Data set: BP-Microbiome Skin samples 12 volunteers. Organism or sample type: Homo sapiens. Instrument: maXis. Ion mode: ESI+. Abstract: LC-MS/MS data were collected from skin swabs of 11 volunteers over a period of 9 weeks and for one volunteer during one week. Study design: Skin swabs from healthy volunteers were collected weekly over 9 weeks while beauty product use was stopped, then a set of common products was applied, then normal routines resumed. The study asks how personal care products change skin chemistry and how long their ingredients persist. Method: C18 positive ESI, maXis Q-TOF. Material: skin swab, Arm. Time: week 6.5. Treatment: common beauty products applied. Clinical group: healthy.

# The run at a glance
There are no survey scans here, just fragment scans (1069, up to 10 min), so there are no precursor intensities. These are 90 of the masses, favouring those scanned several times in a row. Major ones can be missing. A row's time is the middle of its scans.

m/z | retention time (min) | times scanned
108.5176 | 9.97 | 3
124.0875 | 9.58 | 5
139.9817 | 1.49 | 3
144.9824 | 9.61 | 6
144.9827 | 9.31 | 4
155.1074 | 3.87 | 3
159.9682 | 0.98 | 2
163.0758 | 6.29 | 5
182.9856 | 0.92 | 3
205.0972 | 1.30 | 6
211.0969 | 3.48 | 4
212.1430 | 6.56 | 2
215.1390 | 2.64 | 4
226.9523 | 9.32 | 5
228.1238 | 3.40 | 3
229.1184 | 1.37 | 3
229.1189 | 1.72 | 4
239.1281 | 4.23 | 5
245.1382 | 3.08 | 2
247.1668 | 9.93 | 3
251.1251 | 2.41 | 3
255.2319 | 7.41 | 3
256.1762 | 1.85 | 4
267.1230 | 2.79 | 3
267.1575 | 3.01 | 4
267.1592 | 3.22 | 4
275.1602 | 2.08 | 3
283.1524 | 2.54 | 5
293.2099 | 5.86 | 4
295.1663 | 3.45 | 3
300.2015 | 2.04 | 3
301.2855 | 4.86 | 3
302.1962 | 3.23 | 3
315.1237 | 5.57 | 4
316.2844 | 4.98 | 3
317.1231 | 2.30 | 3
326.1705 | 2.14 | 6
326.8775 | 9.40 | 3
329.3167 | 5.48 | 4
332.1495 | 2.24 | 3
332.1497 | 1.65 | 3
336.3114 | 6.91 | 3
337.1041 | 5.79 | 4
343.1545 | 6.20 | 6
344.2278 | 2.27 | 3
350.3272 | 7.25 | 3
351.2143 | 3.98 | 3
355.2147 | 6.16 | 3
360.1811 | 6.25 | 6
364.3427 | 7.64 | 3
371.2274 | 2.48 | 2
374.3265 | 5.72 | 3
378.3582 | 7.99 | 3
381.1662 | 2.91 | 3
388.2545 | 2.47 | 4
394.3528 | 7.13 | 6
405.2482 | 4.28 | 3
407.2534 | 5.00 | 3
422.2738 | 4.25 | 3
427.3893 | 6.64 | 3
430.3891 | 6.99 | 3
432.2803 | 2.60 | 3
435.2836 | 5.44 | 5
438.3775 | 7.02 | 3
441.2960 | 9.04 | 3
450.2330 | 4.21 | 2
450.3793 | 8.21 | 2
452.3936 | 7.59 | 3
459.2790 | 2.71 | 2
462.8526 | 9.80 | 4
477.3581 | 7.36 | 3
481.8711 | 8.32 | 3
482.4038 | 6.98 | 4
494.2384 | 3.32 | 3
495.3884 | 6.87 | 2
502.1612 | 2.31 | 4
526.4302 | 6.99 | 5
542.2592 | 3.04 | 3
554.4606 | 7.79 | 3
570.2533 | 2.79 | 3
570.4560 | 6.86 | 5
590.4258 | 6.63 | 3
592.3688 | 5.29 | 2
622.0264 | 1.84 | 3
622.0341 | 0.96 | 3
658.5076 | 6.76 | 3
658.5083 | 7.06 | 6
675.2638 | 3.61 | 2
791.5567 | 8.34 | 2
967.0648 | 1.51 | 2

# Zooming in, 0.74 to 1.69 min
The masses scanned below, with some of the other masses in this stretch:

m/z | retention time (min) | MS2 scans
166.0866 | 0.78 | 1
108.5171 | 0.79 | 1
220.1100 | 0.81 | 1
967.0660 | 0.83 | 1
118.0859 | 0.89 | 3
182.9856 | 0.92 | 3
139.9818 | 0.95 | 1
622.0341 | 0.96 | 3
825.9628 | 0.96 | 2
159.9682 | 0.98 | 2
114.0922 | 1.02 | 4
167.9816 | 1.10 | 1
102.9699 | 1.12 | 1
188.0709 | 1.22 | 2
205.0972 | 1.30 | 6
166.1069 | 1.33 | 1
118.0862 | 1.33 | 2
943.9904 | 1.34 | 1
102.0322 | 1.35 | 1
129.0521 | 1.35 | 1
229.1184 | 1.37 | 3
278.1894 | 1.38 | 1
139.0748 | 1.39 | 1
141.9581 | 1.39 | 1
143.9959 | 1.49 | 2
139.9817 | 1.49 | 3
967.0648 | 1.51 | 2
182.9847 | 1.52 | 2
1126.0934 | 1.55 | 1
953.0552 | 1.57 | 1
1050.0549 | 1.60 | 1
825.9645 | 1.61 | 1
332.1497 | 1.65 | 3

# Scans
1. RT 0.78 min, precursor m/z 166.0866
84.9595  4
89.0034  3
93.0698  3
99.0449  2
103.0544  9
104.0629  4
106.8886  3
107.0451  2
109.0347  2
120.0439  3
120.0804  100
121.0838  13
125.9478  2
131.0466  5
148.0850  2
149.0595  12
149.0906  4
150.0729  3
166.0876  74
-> [M+H]+ of C9H11NO2, probably Phenylalanine, NC(Cc1ccccc1)C(=O)O. Estimated probability 0.90. Class: Carboxylic acids and derivatives.
Possible structures for C9H11NO2 [M+H]+ (probability):
  0.90 Phenylalanine, NC(Cc1ccccc1)C(=O)O
  0.10 something else
Peaks:
  103.0544 C8H7+ (CH5NO2 lost)
  120.0804 C8H10N+ phenylalanine immonium
  149.0595 C9H9O2+ (NH3 lost)
  166.0876 C9H12NO2+ precursor

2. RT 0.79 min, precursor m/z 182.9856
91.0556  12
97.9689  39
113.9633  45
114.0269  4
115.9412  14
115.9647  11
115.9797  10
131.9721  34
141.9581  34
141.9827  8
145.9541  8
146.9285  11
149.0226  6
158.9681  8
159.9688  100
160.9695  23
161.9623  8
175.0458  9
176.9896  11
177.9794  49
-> Likely inorganic or metal-containing ion. Estimated probability 0.80.

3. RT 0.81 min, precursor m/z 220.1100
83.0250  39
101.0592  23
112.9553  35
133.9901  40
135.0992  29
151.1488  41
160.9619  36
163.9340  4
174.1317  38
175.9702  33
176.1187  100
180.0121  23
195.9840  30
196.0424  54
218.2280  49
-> Mass differences fit CO2 to 176.1187. Low-mass fragments fit 83.0250 C3H3N2O+.

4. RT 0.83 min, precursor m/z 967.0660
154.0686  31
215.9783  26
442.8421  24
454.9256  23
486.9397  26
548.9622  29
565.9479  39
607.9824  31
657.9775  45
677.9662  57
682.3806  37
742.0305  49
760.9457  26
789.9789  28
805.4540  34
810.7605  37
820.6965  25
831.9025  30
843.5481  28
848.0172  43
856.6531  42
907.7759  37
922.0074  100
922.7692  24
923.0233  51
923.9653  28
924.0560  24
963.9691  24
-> Mass differences fit HNCO to 924.0560, C2H7N to 922.0074.

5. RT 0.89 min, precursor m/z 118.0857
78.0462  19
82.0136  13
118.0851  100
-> Composition C5H12NO2+; not identified further. This scan alone may not settle the call.

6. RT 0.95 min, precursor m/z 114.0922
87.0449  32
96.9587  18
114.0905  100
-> Composition C6H12NO+; not identified further. This scan alone may not settle the call.

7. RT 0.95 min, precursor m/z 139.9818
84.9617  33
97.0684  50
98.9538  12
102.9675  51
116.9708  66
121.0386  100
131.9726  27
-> Likely inorganic or metal-containing ion. This scan alone may not settle the call. Estimated probability 0.77.

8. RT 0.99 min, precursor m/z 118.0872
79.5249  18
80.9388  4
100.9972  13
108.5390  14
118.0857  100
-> Tentative composition C5H12NO2+. This scan alone may not settle the call.

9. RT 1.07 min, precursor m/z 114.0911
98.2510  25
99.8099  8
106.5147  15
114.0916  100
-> Tentative composition C6H12NO+. This scan alone may not settle the call.

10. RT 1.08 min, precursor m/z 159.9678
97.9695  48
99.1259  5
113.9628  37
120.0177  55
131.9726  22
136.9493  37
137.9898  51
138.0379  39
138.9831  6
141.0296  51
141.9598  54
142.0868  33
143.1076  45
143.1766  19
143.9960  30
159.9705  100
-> Likely inorganic or metal-containing ion. This scan alone may not settle the call. Estimated probability 0.74.

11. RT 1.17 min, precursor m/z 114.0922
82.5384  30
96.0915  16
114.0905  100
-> Tentative composition C6H12NO+. This scan alone may not settle the call.

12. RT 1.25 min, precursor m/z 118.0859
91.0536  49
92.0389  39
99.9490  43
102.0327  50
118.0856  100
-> Tentative composition C5H12NO2+. This scan alone may not settle the call. Much of the strong signal is not assigned to this ion.

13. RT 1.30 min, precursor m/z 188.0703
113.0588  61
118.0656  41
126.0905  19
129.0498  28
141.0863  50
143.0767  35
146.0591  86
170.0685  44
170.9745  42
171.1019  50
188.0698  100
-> Tentative composition C11H10NO2+.

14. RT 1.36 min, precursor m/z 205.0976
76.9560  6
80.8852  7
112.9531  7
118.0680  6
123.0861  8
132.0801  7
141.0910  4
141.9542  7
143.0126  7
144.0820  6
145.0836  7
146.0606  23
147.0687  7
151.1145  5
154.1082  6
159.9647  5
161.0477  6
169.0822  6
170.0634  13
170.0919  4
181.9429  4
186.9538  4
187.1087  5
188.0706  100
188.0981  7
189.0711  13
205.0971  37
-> C11H13N2O2+; most likely C11H12N2O2 as [M+H]+. No structure assigned. Estimated probability 0.91.
Possible structures for C11H12N2O2 [M+H]+ (probability):
  0.24 Tryptophan, NC(Cc1c[nH]c2ccccc12)C(=O)O
  0.04 2-(1H-indol-3-ylmethylamino)acetic acid, O=C(O)CNCc1c[nH]c2ccccc12
  0.72 something else
Peaks:
  132.0801 C9H10N+ (C2H3NO2 lost)
  144.0820 C10H10N+ (CH3NO2 lost)
  146.0606 C9H8NO+ (C2H5NO lost)
  188.0706 C11H10NO2+ (NH3 lost)
  205.0971 C11H13N2O2+ precursor

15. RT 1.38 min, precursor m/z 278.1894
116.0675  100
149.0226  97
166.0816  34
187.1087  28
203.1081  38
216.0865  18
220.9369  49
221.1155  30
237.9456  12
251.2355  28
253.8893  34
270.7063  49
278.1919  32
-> Tentative composition C20H24N+. This scan alone may not settle the call. Much of the strong signal is not assigned to this ion.

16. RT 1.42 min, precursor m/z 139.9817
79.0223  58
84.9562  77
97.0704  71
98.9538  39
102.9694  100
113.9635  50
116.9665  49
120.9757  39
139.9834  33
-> Likely inorganic or metal-containing ion. Estimated probability 0.80.

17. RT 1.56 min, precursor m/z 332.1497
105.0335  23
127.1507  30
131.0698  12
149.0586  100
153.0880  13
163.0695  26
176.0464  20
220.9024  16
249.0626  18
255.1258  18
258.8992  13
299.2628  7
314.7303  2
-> Tentative composition C18H22NO5+. Estimated probability 0.58.
Peaks:
  105.0335 C7H5O+
  131.0698 C6H11O3+
  149.0586 C9H9O2+

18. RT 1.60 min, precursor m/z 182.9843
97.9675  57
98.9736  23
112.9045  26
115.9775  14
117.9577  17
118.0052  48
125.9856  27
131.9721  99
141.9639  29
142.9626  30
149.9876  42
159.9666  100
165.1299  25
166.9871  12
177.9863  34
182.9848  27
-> Likely inorganic or metal-containing ion. This scan alone may not settle the call. Estimated probability 0.77.

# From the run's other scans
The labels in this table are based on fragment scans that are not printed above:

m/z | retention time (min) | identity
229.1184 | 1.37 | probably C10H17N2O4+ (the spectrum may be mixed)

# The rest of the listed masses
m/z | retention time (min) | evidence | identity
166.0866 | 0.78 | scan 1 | likely Phenylalanine, C9H11NO2 [M+H]+
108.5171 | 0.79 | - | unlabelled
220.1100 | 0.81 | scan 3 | unlabelled
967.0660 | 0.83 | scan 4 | unlabelled
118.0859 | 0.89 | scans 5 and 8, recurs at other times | probably C5H12NO2+ (perhaps background, or a peak's tail)
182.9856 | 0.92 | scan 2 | probably an inorganic or metal-containing ion
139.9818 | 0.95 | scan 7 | probably an inorganic or metal-containing ion
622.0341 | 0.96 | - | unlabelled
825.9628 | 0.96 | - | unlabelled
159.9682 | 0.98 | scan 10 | probably an inorganic or metal-containing ion
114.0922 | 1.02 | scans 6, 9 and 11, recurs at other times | probably C6H12NO+ (perhaps background, or a peak's tail)
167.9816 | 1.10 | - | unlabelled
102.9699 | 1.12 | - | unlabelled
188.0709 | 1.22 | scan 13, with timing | probably [M+H-NH3]+ of the molecule that gives 205.0972 (C11H12N2O2)
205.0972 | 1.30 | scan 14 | probably C11H12N2O2 [M+H]+
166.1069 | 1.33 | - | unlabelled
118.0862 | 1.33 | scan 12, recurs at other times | tentatively C5H12NO2+ (the spectrum may be mixed) (perhaps background, or a peak's tail)
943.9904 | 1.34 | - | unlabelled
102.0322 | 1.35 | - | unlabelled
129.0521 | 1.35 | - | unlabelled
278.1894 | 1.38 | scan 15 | tentatively C20H24N+ (the spectrum may be mixed)
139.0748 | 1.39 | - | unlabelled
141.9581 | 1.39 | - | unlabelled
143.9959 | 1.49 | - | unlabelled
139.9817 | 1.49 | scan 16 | probably an inorganic or metal-containing ion
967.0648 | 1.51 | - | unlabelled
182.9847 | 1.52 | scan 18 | probably an inorganic or metal-containing ion
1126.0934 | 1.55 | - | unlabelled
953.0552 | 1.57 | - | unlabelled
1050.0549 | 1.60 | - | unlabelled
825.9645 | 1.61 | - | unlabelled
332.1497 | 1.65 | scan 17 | tentatively C18H22NO5+

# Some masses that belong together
- At 1.30 min, 2 masses probably come from one molecule, C11H12N2O2: 205.0972 [M+H]+ and 188.0709 [M+H-NH3]+.